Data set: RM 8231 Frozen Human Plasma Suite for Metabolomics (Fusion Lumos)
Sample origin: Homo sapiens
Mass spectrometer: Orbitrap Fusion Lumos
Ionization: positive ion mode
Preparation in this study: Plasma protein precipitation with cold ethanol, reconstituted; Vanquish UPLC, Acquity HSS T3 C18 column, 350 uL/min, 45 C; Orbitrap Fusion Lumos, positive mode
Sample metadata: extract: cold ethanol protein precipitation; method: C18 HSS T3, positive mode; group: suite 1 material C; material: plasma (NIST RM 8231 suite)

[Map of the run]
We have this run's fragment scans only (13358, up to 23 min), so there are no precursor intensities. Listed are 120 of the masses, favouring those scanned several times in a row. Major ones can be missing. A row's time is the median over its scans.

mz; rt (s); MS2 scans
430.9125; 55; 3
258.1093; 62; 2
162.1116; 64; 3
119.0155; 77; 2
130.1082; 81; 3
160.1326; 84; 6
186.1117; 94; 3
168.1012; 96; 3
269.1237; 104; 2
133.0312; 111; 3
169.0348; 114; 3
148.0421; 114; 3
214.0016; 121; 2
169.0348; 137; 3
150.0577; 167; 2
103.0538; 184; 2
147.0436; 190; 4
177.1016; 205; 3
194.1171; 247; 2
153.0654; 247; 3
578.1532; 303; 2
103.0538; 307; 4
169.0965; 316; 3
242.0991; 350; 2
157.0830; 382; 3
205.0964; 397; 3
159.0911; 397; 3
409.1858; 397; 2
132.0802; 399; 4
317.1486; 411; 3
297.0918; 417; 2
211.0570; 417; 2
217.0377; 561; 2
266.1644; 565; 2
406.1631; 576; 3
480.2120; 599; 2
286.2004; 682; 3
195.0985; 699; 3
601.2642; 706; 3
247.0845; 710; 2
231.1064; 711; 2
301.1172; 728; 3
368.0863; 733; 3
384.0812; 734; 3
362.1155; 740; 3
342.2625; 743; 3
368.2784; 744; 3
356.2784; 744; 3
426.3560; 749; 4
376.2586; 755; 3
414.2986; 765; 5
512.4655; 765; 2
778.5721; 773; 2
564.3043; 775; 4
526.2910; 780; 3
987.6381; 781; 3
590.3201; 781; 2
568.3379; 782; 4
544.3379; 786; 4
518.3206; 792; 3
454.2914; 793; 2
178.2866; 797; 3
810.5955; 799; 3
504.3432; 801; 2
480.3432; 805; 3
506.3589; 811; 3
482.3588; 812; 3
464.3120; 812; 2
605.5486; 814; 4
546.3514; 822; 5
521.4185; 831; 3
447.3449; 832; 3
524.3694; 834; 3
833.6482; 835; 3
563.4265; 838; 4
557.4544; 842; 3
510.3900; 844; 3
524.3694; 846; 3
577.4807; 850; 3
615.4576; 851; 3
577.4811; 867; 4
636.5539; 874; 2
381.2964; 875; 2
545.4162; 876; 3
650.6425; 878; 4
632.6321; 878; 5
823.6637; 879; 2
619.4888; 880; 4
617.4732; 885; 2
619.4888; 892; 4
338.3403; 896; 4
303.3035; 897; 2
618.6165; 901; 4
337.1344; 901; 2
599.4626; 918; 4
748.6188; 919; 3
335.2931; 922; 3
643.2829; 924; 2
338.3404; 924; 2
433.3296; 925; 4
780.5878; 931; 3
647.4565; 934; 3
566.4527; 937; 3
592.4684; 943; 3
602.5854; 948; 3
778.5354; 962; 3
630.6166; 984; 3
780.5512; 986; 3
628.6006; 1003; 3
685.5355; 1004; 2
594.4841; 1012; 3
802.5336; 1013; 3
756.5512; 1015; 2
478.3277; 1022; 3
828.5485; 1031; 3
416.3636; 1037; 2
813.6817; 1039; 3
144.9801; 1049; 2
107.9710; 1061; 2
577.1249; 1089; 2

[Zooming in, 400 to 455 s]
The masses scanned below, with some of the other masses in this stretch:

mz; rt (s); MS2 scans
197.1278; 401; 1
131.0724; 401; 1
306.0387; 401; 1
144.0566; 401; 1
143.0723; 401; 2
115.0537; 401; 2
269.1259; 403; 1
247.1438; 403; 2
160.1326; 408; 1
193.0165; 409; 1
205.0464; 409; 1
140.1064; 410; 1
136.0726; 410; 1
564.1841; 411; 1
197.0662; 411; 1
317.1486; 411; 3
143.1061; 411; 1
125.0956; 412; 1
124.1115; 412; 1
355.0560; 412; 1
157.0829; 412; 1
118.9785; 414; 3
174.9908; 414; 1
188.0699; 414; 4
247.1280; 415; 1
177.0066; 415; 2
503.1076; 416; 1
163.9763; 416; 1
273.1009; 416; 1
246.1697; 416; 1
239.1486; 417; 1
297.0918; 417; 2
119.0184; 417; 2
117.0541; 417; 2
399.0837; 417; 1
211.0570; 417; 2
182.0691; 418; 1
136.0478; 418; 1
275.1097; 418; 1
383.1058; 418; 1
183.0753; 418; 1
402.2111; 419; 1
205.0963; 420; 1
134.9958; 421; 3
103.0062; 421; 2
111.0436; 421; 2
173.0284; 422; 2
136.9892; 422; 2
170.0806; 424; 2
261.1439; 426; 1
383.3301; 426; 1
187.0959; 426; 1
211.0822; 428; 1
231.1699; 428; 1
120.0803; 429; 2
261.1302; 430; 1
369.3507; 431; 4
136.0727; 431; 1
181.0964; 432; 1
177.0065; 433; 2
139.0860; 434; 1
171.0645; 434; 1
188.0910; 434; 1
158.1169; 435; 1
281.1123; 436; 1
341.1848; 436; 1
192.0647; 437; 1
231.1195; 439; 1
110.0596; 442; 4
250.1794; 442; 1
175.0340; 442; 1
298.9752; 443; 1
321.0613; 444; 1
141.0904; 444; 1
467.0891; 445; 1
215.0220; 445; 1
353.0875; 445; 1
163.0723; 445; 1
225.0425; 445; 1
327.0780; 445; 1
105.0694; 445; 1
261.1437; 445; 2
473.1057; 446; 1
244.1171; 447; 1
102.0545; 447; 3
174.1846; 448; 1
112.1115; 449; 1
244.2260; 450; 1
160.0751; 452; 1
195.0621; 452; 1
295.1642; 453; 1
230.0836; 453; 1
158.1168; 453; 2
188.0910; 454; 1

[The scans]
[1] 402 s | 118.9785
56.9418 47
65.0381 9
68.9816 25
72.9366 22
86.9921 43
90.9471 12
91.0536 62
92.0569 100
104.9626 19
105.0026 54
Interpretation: Reads as iron adduct ion (FeC2H7O2+). A better scan would help confirm this.

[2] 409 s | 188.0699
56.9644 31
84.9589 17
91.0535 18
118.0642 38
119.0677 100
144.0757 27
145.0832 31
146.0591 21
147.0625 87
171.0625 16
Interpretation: Ion formula C11H10NO2+; adduct and structure open. Much of the strong signal is not assigned to this ion.

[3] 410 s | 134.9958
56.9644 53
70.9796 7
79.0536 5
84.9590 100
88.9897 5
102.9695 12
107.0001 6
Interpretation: Reads as calcium adduct ion (CaC2H7O4+).

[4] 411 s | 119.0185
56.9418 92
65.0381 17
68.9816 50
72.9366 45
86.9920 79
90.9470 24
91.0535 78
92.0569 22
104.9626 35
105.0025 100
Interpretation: Reads as inorganic or metal-containing ion.

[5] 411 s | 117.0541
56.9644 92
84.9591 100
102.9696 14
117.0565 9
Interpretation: Tentative composition C5H9O3+. The call may need more than this one scan. Much of the strong signal is not assigned to this ion.

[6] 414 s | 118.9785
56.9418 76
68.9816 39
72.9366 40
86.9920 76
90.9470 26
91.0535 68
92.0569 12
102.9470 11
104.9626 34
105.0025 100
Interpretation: Reads as iron adduct ion (FeC2H7O2+).

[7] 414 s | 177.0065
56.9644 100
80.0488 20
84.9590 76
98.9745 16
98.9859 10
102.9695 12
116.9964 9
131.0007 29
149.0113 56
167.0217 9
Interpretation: Reads as calcium adduct ion (CaC4H9O5+).

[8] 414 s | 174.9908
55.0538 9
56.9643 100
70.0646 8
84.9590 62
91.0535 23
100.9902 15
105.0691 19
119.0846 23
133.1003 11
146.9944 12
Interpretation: Mass differences fit CO to 146.9944, C2H2O3 to 100.9902.

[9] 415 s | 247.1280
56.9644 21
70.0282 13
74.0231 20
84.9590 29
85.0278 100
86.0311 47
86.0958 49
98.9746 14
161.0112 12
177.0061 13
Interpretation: Ion C10H19N2O5+, likely [M+H]+ of C10H18N2O5; structure open.
Annotated peaks:
  m/z 70.0282 C3H4NO+ loss of C7H15NO4
  m/z 74.0231 C2H4NO2+ loss of C8H15NO3
  m/z 85.0278 C4H5O2+ loss of C6H14N2O3
  m/z 86.0958 C5H12N+ loss of C5H7NO5

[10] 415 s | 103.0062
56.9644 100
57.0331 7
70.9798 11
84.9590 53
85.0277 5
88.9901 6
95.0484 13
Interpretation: Reads as inorganic or metal-containing ion.

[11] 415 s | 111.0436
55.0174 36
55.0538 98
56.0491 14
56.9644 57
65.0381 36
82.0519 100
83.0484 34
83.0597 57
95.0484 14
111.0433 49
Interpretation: Ion C6H7O2+, likely [M+H]+ of C6H6O2; structure open.

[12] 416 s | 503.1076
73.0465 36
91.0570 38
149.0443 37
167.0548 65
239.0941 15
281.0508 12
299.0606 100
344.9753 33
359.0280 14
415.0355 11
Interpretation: Low-mass fragments fit 167.0548 C6H7N4O2+, 149.0443 C6H5N4O+.

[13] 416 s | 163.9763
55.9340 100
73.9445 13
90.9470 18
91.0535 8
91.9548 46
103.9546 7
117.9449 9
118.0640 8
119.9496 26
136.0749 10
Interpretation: Reads as inorganic or metal-containing ion.

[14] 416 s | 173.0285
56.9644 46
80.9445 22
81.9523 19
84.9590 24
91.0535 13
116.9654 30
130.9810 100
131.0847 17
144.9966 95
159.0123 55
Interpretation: Reads as inorganic or metal-containing ion. A better scan would help confirm this.

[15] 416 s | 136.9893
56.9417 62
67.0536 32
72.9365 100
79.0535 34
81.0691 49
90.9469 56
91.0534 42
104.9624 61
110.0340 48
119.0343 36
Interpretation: Reads as iron adduct ion (FeC2H9O3+).

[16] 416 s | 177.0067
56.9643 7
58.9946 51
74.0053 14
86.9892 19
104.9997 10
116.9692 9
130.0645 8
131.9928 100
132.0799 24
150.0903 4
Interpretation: Reads as calcium adduct ion (CaC4H9O5+). A better scan would help confirm this.

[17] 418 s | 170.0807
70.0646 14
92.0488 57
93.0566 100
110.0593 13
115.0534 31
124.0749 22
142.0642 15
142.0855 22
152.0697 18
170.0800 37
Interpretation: Ion C8H12NO3+, likely [M+H]+ of C8H11NO3; structure open.
Annotated peaks:
  m/z 70.0646 C4H8N+ loss of C4H4O3
  m/z 92.0488 C6H6N+ loss of C2H6O3
  m/z 93.0566 C6H7N+•
  m/z 110.0593 C6H8NO+ loss of C2H4O2
  m/z 124.0749 C7H10NO+ loss of CH2O2
  m/z 142.0855 C7H12NO2+ loss of CO
  m/z 152.0697 C8H10NO2+ loss of H2O
  m/z 170.0800 C8H12NO3+ (precursor)
Chance of each structure for C8H11NO3 [M+H]+:
  pyridoxine, Cc1ncc(CO)c(CO)c1O (0.12)
  2-hydroxy-1-[1-(2-hydroxyethyl)pyrrol-2-yl]ethanone, O=C(CO)c1cccn1CCO (0.06)
  7-(hydroxymethyl)-2,3-dihydro-1H-pyrrolizine-1,2-diol, OCc1ccn2c1C(O)C(O)C2 (0.04)
  other (0.78)

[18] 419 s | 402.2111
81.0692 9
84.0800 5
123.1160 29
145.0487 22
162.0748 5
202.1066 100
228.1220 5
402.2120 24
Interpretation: Ion C19H32NO8+, likely [M+H]+ of C19H31NO8; structure open. Likely class: Carboxylic acids and derivatives.
Annotated peaks:
  m/z 81.0692 C6H9+
  m/z 84.0800 C5H10N+
  m/z 123.1160 C9H15+
  m/z 145.0487 C6H9O4+
  m/z 162.0748 C6H12NO4+
  m/z 202.1066 C9H16NO4+
  m/z 228.1220 C11H18NO4+ loss of C8H14O4
  m/z 402.2120 C19H32NO8+ (precursor)
Chance of each structure for C19H31NO8 [M+H]+:
  CC1(C)CC(OC(=O)CCC(=O)O)CC(C)(C)N1CCOC(=O)CCC(=O)O (in silico) (0.22)
  other (0.78)

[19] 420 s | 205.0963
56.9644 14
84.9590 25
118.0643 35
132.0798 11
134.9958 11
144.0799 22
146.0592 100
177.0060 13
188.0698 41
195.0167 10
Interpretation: [M+H]+ of C11H12N2O2. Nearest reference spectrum Tryptophan, NC(Cc1c[nH]c2ccccc12)C(=O)O; the fit is partial, so an isomer is as likely. Class: Organoheterocyclic compounds / Indoles and derivatives.
Annotated peaks:
  m/z 118.0643 C8H8N+ loss of C3H5NO2
  m/z 132.0798 C9H10N+ loss of C2H3NO2
  m/z 144.0799 C10H10N+ loss of CH3NO2
  m/z 146.0592 C9H8NO+ loss of C2H5NO
  m/z 188.0698 C11H10NO2+ loss of NH3

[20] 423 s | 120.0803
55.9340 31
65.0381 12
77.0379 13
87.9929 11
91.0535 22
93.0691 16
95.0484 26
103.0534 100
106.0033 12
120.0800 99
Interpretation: Ion formula C8H10N+; adduct and structure open.
Annotated peaks:
  m/z 65.0381 C5H5+ loss of C3H5N
  m/z 77.0379 C6H5+ loss of C2H5N
  m/z 91.0535 C7H7+ loss of CH3N
  m/z 93.0691 C7H9+ loss of HCN
  m/z 103.0534 C8H7+ loss of NH3
  m/z 120.0800 C8H10N+ (precursor)

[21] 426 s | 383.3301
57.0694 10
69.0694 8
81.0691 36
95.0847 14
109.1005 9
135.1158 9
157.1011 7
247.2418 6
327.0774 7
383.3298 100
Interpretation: Ion formula C27H43O+; adduct and structure open. Likely class: Steroids and steroid derivatives.
Annotated peaks:
  m/z 57.0694 C4H9+
  m/z 69.0694 C5H9+
  m/z 81.0691 C6H9+
  m/z 95.0847 C7H11+
  m/z 109.1005 C8H13+
  m/z 135.1158 C10H15+
  m/z 157.1011 C12H13+
  m/z 383.3298 C27H43O+ (precursor)

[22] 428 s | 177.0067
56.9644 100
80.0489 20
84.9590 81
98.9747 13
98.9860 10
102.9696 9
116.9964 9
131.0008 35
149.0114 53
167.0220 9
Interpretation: Reads as calcium adduct ion (CaC4H9O5+).

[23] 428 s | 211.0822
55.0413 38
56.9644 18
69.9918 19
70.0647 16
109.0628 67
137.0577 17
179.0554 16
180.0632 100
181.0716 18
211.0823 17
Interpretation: Ion C8H11N4O3+, likely [M+H]+ of C8H10N4O3; structure open.
Annotated peaks:
  m/z 69.9918 C2NO2+ loss of C6H11N3O
  m/z 70.0647 C4H8N+ loss of C4H3N3O3
  m/z 109.0628 C5H7N3+•
  m/z 137.0577 C6H7N3O+•
  m/z 179.0554 C7H7N4O2+ loss of CH4O
  m/z 180.0632 C7H8N4O2+•
  m/z 181.0716 C7H9N4O2+ loss of CH2O
  m/z 211.0823 C8H11N4O3+ (precursor)

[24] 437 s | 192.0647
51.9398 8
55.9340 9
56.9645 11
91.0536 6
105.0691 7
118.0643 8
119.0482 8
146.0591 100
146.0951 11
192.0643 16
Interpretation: Ion C10H10NO3+, likely [M+H]+ of C10H9NO3; structure open.
Annotated peaks:
  m/z 91.0536 C7H7+ loss of C3H3NO3
  m/z 105.0691 C8H9+ loss of C2HNO3
  m/z 118.0643 C8H8N+ loss of C2H2O3
  m/z 119.0482 C8H7O+ loss of C2H3NO2
  m/z 146.0591 C9H8NO+ loss of CH2O2
  m/z 192.0643 C10H10NO3+ (precursor)
Chance of each structure for C10H9NO3 [M+H]+:
  5-hydroxyindole-3-acetic acid, O=C(O)Cc1c[nH]c2ccc(O)cc12 (0.23)
  other (0.77)

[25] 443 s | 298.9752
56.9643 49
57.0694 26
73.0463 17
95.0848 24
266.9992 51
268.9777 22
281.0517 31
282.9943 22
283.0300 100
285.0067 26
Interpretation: Low-mass fragments fit 95.0848 C7H11+, 57.0694 C4H9+.

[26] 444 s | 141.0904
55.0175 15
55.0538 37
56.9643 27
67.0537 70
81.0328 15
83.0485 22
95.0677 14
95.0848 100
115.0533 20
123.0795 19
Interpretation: Ion C8H13O2+, likely [M+H]+ of C8H12O2; structure open.
Annotated peaks:
  m/z 55.0175 C3H3O+ loss of C5H10O
  m/z 55.0538 C4H7+ loss of C4H6O2
  m/z 67.0537 C5H7+ loss of C3H6O2
  m/z 81.0328 C5H5O+ loss of C3H8O
  m/z 83.0485 C5H7O+ loss of C3H6O
  m/z 95.0848 C7H11+ loss of CH2O2
  m/z 123.0795 C8H11O+ loss of H2O

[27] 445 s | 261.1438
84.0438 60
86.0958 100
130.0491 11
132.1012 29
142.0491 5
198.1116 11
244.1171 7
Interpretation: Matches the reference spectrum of gamma-Glutamylleucine. Formula C11H20N2O5, ion [M+H]+, structure CC(C)CC(NC(=O)CCC(N)C(=O)O)C(=O)O. Stereochemistry is not determined. Belongs to Carboxylic acids and derivatives.
Annotated peaks:
  m/z 84.0438 C4H6NO+ loss of C7H15NO4
  m/z 86.0958 C5H12N+ loss of C6H9NO5
  m/z 130.0491 C5H8NO3+ loss of C6H13NO2
  m/z 132.1012 C6H14NO2+ loss of C5H7NO3
  m/z 142.0491 C6H8NO3+ loss of C5H13NO2
  m/z 198.1116 C10H16NO3+ loss of CH5NO2
  m/z 244.1171 C11H18NO5+ loss of NH3

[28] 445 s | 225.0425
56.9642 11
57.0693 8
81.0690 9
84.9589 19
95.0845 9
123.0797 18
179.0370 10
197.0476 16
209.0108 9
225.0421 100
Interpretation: Mass differences fit CO to 197.0476, CH2O2 to 179.0370. Low-mass fragments fit 81.0690 C6H9+, 57.0693 C4H9+.

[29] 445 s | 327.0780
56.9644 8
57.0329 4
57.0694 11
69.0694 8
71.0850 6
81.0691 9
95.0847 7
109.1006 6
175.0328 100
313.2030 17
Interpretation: Low-mass fragments fit 109.1006 C8H13+, 95.0847 C7H11+, 81.0691 C6H9+, 71.0850 C5H11+, 69.0694 C5H9+, 57.0694 C4H9+.

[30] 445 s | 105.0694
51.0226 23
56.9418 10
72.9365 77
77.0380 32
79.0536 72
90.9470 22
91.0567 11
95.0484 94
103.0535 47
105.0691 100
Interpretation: Tentative composition C8H9+.

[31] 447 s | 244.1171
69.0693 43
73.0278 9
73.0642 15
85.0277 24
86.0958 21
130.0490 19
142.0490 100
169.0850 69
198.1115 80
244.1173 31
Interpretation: Elutes with scan 27, and together they fit one molecule, C11H20N2O5, as [M+H]+ there and [M+H-NH3]+ here. That would make the ion C11H18NO5+.
Annotated peaks:
  m/z 69.0693 C5H9+ loss of C6H9NO5
  m/z 73.0278 C3H5O2+ loss of C8H13NO3
  m/z 73.0642 C4H9O+ loss of C7H9NO4
  m/z 85.0277 C4H5O2+ loss of C7H13NO3
  m/z 86.0958 C5H12N+ loss of C6H6O5
  m/z 130.0490 C5H8NO3+ loss of C6H10O2
  m/z 142.0490 C6H8NO3+ loss of C5H10O2
  m/z 169.0850 C9H13O3+ loss of C2H5NO2
  m/z 198.1115 C10H16NO3+ loss of CH2O2
  m/z 244.1173 C11H18NO5+ (precursor)
Chance of each structure for C11H17NO5 [M+H]+:
  CC(C)CC(C(=O)O)N1CC(C(=O)O)CC1=O (0.37)
  CCC(C)C(C(=O)O)N1CC(C(=O)O)CC1=O (0.05)
  other (0.58)

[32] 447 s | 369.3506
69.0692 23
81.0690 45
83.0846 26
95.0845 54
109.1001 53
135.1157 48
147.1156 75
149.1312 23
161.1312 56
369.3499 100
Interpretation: Ion formula C27H45+; adduct and structure open. Likely class: Steroids and steroid derivatives.
Annotated peaks:
  m/z 69.0692 C5H9+
  m/z 81.0690 C6H9+
  m/z 83.0846 C6H11+
  m/z 95.0845 C7H11+
  m/z 109.1001 C8H13+
  m/z 135.1157 C10H15+
  m/z 147.1156 C11H15+
  m/z 149.1312 C11H17+
  m/z 161.1312 C12H17+
  m/z 369.3499 C27H45+ (precursor)

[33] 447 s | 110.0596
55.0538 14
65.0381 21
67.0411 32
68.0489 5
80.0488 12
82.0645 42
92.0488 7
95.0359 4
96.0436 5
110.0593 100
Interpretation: Ion formula C6H8NO+; adduct and structure open.
Annotated peaks:
  m/z 55.0538 C4H7+ loss of C2HNO
  m/z 65.0381 C5H5+ loss of CH3NO
  m/z 68.0489 C4H6N+ loss of C2H2O
  m/z 80.0488 C5H6N+ loss of CH2O
  m/z 82.0645 C5H8N+ loss of CO
  m/z 92.0488 C6H6N+ loss of H2O
  m/z 95.0359 C5H5NO+•
  m/z 96.0436 C5H6NO+ loss of CH2
  m/z 110.0593 C6H8NO+ (precursor)

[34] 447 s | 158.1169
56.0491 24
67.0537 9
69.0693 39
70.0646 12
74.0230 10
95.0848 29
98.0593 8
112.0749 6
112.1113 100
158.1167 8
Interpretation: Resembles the [M+H-H2O]+ spectrum of 2-amino-3-hydroxynonanoic acid (CCCCCCC(O)C(N)C(=O)O, m/z 172.1332); the precursor differs by -CH2. Ion formula C8H16NO2+. The scaffold is a hypothesis.
Annotated peaks:
  m/z 56.0491 C3H6N+ loss of C5H10O2
  m/z 67.0537 C5H7+ loss of C3H9NO2
  m/z 69.0693 C5H9+ loss of C3H7NO2
  m/z 70.0646 C4H8N+ loss of C4H8O2
  m/z 74.0230 C2H4NO2+ loss of C6H12
  m/z 95.0848 C7H11+ loss of CH5NO2
  m/z 112.1113 C7H14N+ loss of CH2O2
  m/z 158.1167 C8H16NO2+ (precursor)

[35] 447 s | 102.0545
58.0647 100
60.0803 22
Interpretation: Ion formula C4H8NO2+; adduct and structure open.
Annotated peaks:
  m/z 58.0647 C3H8N+ loss of CO2

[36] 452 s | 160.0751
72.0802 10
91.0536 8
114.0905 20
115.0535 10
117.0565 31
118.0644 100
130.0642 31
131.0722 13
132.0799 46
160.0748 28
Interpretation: Ion C10H10NO+, likely [M+H]+ of C10H9NO; structure open. Likely class: Indoles and derivatives.
Annotated peaks:
  m/z 91.0536 C7H7+ loss of C3H3NO
  m/z 115.0535 C9H7+ loss of CH3NO
  m/z 117.0565 C8H7N+•
  m/z 118.0644 C8H8N+ loss of C2H2O
  m/z 130.0642 C9H8N+ loss of CH2O
  m/z 131.0722 C9H9N+•
  m/z 132.0799 C9H10N+ loss of CO
  m/z 160.0748 C10H10NO+ (precursor)
Chance of each structure for C10H9NO [M+H]+:
  Indole-3-acetaldehyde, O=CCc1c[nH]c2ccccc12 (0.37)
  other (0.63)

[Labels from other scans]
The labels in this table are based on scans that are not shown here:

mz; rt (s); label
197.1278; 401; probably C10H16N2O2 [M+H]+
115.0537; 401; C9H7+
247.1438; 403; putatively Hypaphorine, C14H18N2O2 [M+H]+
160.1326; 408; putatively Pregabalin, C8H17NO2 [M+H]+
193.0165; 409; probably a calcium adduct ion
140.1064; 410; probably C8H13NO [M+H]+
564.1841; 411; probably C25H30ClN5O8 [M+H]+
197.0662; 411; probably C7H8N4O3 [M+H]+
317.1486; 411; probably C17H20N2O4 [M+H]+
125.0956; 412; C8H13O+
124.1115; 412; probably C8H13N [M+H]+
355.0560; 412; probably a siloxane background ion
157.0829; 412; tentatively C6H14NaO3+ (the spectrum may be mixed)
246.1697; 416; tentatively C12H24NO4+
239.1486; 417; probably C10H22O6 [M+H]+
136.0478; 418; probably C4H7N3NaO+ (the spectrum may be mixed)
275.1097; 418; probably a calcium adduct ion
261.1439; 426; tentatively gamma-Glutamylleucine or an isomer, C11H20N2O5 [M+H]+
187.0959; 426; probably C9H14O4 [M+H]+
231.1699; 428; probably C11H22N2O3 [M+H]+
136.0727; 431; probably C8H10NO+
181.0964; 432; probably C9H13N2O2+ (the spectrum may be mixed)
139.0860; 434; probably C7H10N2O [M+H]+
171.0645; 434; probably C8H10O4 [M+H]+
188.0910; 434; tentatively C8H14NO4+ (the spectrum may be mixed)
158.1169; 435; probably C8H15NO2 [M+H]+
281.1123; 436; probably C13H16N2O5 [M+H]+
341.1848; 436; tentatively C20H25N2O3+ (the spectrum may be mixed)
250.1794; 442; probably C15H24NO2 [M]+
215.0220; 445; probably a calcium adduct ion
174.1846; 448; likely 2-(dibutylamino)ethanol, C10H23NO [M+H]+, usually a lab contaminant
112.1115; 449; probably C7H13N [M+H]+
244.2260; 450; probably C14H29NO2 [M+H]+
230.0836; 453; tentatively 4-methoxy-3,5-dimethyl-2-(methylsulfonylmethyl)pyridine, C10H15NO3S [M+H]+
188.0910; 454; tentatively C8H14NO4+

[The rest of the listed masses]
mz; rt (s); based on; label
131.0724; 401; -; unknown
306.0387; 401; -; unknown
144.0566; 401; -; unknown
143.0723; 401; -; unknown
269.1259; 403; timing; probably [M+Na]+ of the molecule that gives 247.1438 (putatively Hypaphorine)
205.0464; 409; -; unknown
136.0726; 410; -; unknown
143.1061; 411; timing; probably [M+H-NH3]+ of the molecule that gives 160.1326 (putatively Pregabalin)
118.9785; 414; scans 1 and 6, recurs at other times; probably an iron adduct ion (perhaps background, or a peak's tail)
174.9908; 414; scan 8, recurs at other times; unknown (perhaps background, or a peak's tail)
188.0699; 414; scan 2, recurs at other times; probably C11H10NO2+ (the spectrum may be mixed) (perhaps background, or a peak's tail)
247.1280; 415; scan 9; probably C10H18N2O5 [M+H]+
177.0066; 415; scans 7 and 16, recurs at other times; probably a calcium adduct ion (perhaps background, or a peak's tail)
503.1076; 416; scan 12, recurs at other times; unknown (perhaps background, or a peak's tail)
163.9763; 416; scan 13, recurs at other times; probably an inorganic or metal-containing ion (perhaps background, or a peak's tail)
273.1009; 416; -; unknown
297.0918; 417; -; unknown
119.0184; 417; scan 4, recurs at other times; probably an inorganic or metal-containing ion (perhaps background, or a peak's tail)
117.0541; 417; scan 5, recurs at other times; tentatively C5H9O3+ (the spectrum may be mixed) (perhaps background, or a peak's tail)
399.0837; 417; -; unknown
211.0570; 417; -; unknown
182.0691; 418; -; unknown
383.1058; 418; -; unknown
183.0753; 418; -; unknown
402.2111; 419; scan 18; probably C19H31NO8 [M+H]+
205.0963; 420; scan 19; tentatively Tryptophan or an isomer, C11H12N2O2 [M+H]+
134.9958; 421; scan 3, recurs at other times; probably a calcium adduct ion (perhaps background, or a peak's tail)
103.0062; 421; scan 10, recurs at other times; probably an inorganic or metal-containing ion (perhaps background, or a peak's tail)
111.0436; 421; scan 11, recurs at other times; probably C6H6O2 [M+H]+ (perhaps background, or a peak's tail)
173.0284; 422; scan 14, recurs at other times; probably an inorganic or metal-containing ion (perhaps background, or a peak's tail)
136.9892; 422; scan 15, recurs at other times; probably an iron adduct ion (perhaps background, or a peak's tail)
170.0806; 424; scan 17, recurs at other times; probably C8H11NO3 [M+H]+ (perhaps background, or a peak's tail)
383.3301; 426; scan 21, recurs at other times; C27H43O+ (perhaps background, or a peak's tail)
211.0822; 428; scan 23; probably C8H10N4O3 [M+H]+
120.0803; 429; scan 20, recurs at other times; C8H10N+ (perhaps background, or a peak's tail)
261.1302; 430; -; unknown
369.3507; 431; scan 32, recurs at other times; C27H45+ (perhaps background, or a peak's tail)
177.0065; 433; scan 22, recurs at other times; probably a calcium adduct ion (perhaps background, or a peak's tail)
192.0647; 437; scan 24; probably C10H9NO3 [M+H]+
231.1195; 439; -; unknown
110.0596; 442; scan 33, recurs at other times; C6H8NO+ (perhaps background, or a peak's tail)
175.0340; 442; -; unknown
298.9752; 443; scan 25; unknown
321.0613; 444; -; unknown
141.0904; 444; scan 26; probably C8H12O2 [M+H]+
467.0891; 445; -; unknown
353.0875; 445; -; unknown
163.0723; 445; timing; probably [M+Na]+ of the molecule that gives 141.0904 (C8H12O2)
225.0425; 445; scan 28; unknown
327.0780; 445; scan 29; unknown
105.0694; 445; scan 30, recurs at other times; tentatively C8H9+ (perhaps background, or a peak's tail)
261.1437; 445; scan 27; putatively gamma-Glutamylleucine or an isomer, C11H20N2O5 [M+H]+
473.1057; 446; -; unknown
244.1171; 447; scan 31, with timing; probably [M+H-NH3]+ of the molecule that gives 261.1437 (putatively gamma-Glutamylleucine or an isomer)
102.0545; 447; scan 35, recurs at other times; C4H8NO2+ (perhaps background, or a peak's tail)
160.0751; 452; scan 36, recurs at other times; probably C10H9NO [M+H]+ (perhaps background, or a peak's tail)
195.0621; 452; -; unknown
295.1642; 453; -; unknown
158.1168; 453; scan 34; C8H16NO2+

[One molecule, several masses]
- At 403 s, 2 masses probably come from one molecule, putatively Hypaphorine (C14H18N2O2): 247.1438 [M+H]+ and 269.1259 [M+Na]+.
- At 408 s, 2 masses probably come from one molecule, putatively Pregabalin (C8H17NO2): 160.1326 [M+H]+ and 143.1061 [M+H-NH3]+.
- At 444 s, 2 masses probably come from one molecule, C8H12O2: 141.0904 [M+H]+ and 163.0723 [M+Na]+.
- At 445 s, 2 masses probably come from one molecule, putatively gamma-Glutamylleucine or an isomer (C11H20N2O5): 261.1437 [M+H]+ and 244.1171 [M+H-NH3]+.